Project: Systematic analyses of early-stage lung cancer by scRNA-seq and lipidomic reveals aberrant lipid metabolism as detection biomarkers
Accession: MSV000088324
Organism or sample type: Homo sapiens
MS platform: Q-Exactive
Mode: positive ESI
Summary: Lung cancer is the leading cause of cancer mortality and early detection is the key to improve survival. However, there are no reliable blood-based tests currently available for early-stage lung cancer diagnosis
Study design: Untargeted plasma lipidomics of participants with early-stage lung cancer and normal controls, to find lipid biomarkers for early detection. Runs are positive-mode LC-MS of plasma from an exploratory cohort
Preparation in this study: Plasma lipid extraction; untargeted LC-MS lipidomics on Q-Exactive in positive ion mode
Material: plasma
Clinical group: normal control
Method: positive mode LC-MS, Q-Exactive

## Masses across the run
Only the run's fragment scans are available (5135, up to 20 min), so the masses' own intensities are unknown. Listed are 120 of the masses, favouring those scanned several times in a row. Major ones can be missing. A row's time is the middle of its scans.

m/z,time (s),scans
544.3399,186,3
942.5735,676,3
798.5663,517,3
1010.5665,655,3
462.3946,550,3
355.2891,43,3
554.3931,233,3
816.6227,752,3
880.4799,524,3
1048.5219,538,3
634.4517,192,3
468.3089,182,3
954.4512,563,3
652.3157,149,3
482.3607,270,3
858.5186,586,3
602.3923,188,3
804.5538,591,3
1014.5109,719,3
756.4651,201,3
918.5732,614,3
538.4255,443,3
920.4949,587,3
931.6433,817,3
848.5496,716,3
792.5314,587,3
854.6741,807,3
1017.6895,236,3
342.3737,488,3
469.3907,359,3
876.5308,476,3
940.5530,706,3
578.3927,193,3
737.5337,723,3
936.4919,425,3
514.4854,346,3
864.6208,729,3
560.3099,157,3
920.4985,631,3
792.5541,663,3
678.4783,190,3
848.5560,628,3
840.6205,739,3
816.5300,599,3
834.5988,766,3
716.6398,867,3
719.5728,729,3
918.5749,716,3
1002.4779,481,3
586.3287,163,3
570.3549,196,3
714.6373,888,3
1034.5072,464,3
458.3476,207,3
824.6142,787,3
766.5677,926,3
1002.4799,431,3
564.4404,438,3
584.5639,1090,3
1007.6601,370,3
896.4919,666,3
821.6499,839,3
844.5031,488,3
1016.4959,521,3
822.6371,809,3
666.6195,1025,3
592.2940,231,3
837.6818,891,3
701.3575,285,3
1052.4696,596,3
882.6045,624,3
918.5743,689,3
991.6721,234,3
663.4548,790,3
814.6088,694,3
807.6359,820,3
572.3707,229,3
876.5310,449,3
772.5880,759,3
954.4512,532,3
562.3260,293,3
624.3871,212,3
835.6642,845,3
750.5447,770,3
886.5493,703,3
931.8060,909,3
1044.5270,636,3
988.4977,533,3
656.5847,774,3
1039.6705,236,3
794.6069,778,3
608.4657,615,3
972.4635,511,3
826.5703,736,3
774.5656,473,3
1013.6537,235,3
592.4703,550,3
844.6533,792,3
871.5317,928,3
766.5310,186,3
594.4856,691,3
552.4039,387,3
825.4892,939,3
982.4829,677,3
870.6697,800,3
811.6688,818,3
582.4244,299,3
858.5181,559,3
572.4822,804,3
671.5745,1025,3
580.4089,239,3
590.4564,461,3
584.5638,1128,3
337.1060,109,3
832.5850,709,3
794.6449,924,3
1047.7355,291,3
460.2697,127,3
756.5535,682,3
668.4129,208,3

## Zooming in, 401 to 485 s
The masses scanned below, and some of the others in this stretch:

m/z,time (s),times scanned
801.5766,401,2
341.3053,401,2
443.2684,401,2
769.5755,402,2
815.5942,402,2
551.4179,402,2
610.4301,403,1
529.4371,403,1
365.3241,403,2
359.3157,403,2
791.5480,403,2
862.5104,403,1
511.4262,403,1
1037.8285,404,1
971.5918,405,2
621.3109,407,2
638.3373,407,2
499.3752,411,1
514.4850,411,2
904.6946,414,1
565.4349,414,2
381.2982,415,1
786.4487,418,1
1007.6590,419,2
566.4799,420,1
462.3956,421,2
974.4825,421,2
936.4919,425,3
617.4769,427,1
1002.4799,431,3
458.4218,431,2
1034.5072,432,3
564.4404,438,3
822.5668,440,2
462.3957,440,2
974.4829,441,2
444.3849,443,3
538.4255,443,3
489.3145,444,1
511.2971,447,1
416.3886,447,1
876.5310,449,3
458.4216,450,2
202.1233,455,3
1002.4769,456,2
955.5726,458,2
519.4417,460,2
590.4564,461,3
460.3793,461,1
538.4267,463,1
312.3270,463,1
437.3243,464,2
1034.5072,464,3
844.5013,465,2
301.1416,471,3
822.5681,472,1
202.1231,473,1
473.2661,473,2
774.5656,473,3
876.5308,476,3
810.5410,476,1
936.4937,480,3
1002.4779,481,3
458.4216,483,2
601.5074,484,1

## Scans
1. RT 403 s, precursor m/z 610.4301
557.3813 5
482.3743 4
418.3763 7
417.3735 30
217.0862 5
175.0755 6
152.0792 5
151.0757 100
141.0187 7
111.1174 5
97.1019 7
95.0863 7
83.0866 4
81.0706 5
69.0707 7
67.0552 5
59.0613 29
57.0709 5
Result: C34H60NO8+; most likely C34H56O8 as [M+NH4]+. No structure assigned.
Possible structures for C34H56O8 [M+NH4]+ (probability): Cc1c(OC2OC(C(=O)O)C(O)C(O)C2O)cc2c(c1C)OC(C)(CCCC(C)CCCC(C)CCCC(C)C)CC2 (in silico) 11% | other 89%
Peaks: 482.3743 C24H52NO8+ | 417.3735 C28H49O2+ | 217.0862 C13H13O3+ | 175.0755 C11H11O2+ | 151.0757 C9H11O2+ | 141.0187 C6H5O4+ | 111.1174 C8H15+ | 97.1019 C7H13+ | 95.0863 C7H11+ | 83.0866 C6H11+ | 81.0706 C6H9+ | 69.0707 C5H9+ | 67.0552 C5H7+ | 57.0709 C4H9+

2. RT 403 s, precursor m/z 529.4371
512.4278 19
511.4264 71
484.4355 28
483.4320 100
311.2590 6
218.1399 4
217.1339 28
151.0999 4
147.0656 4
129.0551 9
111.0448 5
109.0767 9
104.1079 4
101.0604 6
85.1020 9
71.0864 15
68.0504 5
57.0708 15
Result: Tentative composition C33H57N2O3+. This ion alone may not settle the call.
Peaks: 511.4264 C33H55N2O2+ (loss of H2O) | 483.4320 C32H55N2O+ (loss of CH2O2) | 311.2590 C19H35O3+ | 217.1339 C13H17N2O+ | 129.0551 C6H9O3+ | 111.0448 C6H7O2+ | 109.0767 C6H9N2+ | 104.1079 C5H14NO+ | 101.0604 C5H9O2+ | 85.1020 C6H13+ | 71.0864 C5H11+ | 68.0504 C4H6N+ | 57.0708 C4H9+

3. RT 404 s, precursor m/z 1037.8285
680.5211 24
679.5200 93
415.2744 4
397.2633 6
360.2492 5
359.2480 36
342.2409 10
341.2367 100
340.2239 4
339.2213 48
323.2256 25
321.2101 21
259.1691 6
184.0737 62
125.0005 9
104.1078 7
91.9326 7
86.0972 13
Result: Low-mass fragments fit 104.1078 C5H14NO+, 86.0972 C5H12N+.

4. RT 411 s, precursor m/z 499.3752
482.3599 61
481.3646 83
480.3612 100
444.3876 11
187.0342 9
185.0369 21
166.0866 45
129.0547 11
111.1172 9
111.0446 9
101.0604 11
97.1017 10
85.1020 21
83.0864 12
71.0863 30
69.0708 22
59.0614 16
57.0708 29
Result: Neutral losses: H2O to 481.3646. Low-mass fragments fit 111.1172 C8H15+, 97.1017 C7H13+, 85.1020 C6H13+, 83.0864 C6H11+, 71.0863 C5H11+, 69.0708 C5H9+, 59.0614 C2H7N2+, 57.0708 C4H9+.

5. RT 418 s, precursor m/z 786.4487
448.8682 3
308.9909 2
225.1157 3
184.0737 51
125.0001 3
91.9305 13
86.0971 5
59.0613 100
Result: Low-mass fragments fit 86.0971 C5H12N+, 59.0613 C2H7N2+.

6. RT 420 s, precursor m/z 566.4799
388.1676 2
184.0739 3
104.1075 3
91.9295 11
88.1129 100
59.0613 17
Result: Low-mass fragments fit 88.1129 C5H14N+, 59.0613 C2H7N2+.

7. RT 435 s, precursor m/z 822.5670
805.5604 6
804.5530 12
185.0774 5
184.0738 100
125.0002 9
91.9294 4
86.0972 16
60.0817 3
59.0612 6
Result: C46H81NO9P+; most likely C46H80NO9P as [M+H]+. No structure assigned. Class: Glycerophospholipids.
Peaks: 804.5530 C46H79NO8P+ (loss of H2O) | 125.0002 C2H6O4P+ | 86.0972 C5H12N+

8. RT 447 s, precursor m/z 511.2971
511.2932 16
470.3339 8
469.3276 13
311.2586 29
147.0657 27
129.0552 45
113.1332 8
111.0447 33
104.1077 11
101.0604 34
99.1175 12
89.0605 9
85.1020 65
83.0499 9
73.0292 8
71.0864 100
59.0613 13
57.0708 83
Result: Tentative composition C29H45NaO4P+. This ion alone may not settle the call.
Peaks: 511.2932 precursor | 113.1332 C8H17+ | 99.1175 C7H15+ | 85.1020 C6H13+ | 83.0499 C5H7O+ | 71.0864 C5H11+ | 57.0708 C4H9+

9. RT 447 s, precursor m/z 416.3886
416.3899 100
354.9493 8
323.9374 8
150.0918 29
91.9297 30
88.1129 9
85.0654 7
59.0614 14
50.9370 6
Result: Low-mass fragments fit 88.1129 C5H14N+, 59.0614 C2H7N2+.

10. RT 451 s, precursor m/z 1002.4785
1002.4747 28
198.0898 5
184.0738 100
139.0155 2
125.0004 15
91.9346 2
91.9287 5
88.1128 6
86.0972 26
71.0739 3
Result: Low-mass fragments fit 88.1128 C5H14N+, 86.0972 C5H12N+.

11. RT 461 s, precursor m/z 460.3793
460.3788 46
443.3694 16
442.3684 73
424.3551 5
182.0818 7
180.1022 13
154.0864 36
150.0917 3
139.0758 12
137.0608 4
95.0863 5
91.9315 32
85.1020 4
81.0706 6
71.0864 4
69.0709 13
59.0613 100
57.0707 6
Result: Low-mass fragments fit 95.0863 C7H11+, 81.0706 C6H9+, 69.0709 C5H9+, 59.0613 C2H7N2+, 57.0707 C4H9+.

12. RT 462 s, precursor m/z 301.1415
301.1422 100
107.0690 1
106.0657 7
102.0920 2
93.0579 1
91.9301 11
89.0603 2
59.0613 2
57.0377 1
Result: Low-mass fragments fit 106.0657 C7H8N+, 89.0603 C4H9O2+, 59.0613 C2H7N2+. Often a marker: 89.0603 (polyethylene glycol unit); isomers are possible.

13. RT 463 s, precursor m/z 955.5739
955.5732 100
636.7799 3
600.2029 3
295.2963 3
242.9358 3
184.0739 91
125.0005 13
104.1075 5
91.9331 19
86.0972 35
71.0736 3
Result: Low-mass fragments fit 104.1075 C5H14NO+, 86.0972 C5H12N+.

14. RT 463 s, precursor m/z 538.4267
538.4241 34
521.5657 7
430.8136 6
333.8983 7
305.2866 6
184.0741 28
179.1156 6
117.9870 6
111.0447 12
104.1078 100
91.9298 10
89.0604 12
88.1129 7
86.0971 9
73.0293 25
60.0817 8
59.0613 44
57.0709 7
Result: A weak lead: LPC O-20:0, C28H60NO6P, [M+H]+.
Peaks: 538.4241 precursor | 111.0447 C6H7O2+ | 104.1078 C5H14NO+ | 88.1129 C5H14N+ | 86.0971 C5H12N+ | 73.0293 C3H5O2+ | 60.0817 C3H10N+ | 57.0709 C4H9+

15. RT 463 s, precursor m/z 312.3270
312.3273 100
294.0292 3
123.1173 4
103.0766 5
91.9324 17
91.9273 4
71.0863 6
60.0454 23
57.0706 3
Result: Tentatively N-octadecylacetamide, CCCCCCCCCCCCCCCCCCNC(C)=O or a related isomer (C20H41NO, [M+H]+).
Possible structures for C20H41NO [M+H]+ (probability): N-octadecylacetamide, CCCCCCCCCCCCCCCCCCNC(C)=O 38% | other 62%
Peaks: 312.3273 precursor | 123.1173 C9H15+ | 71.0863 C5H11+ | 60.0454 C2H6NO+ | 57.0706 C4H9+

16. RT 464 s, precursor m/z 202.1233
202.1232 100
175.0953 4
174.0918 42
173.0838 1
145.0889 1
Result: Tentatively 6-ethoxy-2,4-dimethylquinoline, CCOc1ccc2nc(C)cc(C)c2c1 (C13H15NO, [M+H]+).
Possible structures for C13H15NO [M+H]+ (probability): 6-ethoxy-2,4-dimethylquinoline, CCOc1ccc2nc(C)cc(C)c2c1 66% | other 34%
Peaks: 202.1232 precursor | 174.0918 C11H12NO+ (loss of C2H4)

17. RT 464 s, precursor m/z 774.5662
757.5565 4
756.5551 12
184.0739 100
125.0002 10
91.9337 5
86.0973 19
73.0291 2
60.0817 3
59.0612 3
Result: C42H81NO9P+; most likely C42H80NO9P as [M+H]+. No structure assigned. Class: Glycerophospholipids.
Peaks: 756.5551 C42H79NO8P+ (loss of H2O) | 125.0002 C2H6O4P+ | 86.0973 C5H12N+

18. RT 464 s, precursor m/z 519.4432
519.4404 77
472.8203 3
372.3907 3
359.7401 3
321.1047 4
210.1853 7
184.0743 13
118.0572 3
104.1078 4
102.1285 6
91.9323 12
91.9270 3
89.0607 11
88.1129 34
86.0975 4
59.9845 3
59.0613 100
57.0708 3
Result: Tentative composition C31H60NaO4+. This ion alone may not settle the call. Some main peaks are unassigned, so the spectrum may be mixed.

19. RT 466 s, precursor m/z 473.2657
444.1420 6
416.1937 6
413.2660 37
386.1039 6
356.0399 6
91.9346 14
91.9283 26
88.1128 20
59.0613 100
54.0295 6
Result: Low-mass fragments fit 88.1128 C5H14N+, 59.0613 C2H7N2+.

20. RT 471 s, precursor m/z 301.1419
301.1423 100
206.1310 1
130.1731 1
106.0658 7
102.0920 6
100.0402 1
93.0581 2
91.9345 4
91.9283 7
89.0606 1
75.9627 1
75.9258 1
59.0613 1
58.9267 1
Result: Low-mass fragments fit 106.0658 C7H8N+, 100.0402 C4H6NO2+, 89.0606 C4H9O2+, 59.0613 C2H7N2+. Often a marker: 89.0606 (polyethylene glycol unit); isomers are possible.

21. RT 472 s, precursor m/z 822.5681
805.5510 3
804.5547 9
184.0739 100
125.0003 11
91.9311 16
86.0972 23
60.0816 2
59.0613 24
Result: Probably PC 38:6;O, C46H80NO9P, as [M+H]+.
Peaks: 804.5547 C46H79NO8P+ (loss of H2O) | 125.0003 C2H6O4P+ | 86.0972 C5H12N+

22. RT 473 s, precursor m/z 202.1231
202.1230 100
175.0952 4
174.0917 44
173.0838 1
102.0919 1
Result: Tentatively 6-ethoxy-2,4-dimethylquinoline, CCOc1ccc2nc(C)cc(C)c2c1 (C13H15NO, [M+H]+).
Possible structures for C13H15NO [M+H]+ (probability): 6-ethoxy-2,4-dimethylquinoline, CCOc1ccc2nc(C)cc(C)c2c1 66% | other 34%
Peaks: 202.1230 precursor | 174.0917 C11H12NO+ (loss of C2H4)

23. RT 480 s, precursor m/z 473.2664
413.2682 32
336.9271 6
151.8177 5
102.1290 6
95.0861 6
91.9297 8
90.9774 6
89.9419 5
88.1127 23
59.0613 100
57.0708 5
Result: Candidate ion formulas, none certain: C26H37N2O6+ 0.10. Low-mass fragments fit 102.1290 C6H16N+, 95.0861 C7H11+, 88.1127 C5H14N+, 59.0613 C2H7N2+.

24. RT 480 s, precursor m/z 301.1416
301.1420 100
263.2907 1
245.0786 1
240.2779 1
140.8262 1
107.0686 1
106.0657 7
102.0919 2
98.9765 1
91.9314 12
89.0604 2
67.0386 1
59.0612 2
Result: Low-mass fragments fit 106.0657 C7H8N+, 89.0604 C4H9O2+, 59.0612 C2H7N2+. Often a marker: 89.0604 (polyethylene glycol unit); isomers are possible.

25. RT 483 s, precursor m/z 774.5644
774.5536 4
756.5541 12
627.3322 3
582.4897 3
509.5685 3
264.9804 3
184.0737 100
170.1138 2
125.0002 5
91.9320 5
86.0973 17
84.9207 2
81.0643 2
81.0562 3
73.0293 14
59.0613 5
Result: Probably PC 34:2;O, C42H80NO9P, as [M+H]+.
Peaks: 756.5541 C42H79NO8P+ (loss of H2O) | 125.0002 C2H6O4P+ | 86.0973 C5H12N+ | 73.0293 C3H5O2+

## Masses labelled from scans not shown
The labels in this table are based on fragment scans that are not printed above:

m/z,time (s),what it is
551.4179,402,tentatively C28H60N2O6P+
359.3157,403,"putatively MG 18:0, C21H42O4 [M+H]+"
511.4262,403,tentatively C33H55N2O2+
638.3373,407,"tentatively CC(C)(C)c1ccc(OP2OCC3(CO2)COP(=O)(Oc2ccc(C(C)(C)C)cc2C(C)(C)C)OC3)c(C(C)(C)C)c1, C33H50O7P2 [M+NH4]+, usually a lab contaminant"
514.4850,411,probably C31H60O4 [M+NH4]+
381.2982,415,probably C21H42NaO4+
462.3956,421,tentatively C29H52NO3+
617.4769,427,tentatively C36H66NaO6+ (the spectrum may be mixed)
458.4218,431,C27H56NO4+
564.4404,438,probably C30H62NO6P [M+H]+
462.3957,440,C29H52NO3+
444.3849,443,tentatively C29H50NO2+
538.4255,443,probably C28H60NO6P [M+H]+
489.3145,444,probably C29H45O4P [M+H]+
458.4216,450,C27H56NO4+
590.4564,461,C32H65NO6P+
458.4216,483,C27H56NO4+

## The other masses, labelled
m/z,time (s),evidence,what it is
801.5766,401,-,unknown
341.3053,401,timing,probably [M+H-H2O]+ of the molecule that gives 359.3157 (putatively MG 18:0)
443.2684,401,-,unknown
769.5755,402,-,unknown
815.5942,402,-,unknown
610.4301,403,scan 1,probably C34H56O8 [M+NH4]+
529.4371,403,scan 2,tentatively C33H57N2O3+
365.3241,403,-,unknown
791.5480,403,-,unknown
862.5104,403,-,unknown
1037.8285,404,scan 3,unknown
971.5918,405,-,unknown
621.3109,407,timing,"probably [M+H]+ of the molecule that gives 638.3373 (C33H50O7P2), usually a lab contaminant"
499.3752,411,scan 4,unknown
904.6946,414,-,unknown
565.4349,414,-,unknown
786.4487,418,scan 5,unknown
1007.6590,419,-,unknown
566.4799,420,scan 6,unknown
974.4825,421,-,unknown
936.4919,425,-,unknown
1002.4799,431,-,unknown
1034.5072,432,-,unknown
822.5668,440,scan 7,probably C46H80NO9P [M+H]+
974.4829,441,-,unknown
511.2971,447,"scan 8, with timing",probably [M+Na]+ of the molecule that gives 489.3145 (C29H45O4P)
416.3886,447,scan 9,unknown
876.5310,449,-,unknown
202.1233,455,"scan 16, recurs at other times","tentatively 6-ethoxy-2,4-dimethylquinoline, C13H15NO [M+H]+ (perhaps background, or a peak's tail)"
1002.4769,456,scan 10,unknown
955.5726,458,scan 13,unknown
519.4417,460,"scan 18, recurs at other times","tentatively C31H60NaO4+ (the spectrum may be mixed) (perhaps background, or a peak's tail)"
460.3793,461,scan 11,unknown
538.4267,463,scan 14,"tentatively LPC O-20:0, C28H60NO6P [M+H]+"
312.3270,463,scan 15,"tentatively N-octadecylacetamide or an isomer, C20H41NO [M+H]+"
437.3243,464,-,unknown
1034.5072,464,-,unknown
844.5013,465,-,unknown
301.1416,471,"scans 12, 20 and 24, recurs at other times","unknown (perhaps background, or a peak's tail)"
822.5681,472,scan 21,"likely PC 38:6;O, C46H80NO9P [M+H]+"
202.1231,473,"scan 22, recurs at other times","tentatively 6-ethoxy-2,4-dimethylquinoline, C13H15NO [M+H]+ (perhaps background, or a peak's tail)"
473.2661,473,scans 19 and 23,unknown
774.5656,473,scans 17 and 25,"likely PC 34:2;O, C42H80NO9P [M+H]+"
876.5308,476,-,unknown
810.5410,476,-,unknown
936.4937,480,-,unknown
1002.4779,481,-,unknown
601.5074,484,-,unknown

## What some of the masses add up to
- At 403 s, 2 masses probably come from one molecule, putatively MG 18:0 (C21H42O4): 359.3157 [M+H]+ and 341.3053 [M+H-H2O]+.
- At 407 s, 2 masses probably come from one molecule, tentatively CC(C)(C)c1ccc(OP2OCC3(CO2)COP(=O)(Oc2ccc(C(C)(C)C)cc2C(C)(C)C)OC3)c(C(C)(C)C)c1 (C33H50O7P2), usually a lab contaminant: 638.3373 [M+NH4]+ and 621.3109 [M+H]+.
- At 444 s, 2 masses probably come from one molecule, C29H45O4P: 489.3145 [M+H]+ and 511.2971 [M+Na]+.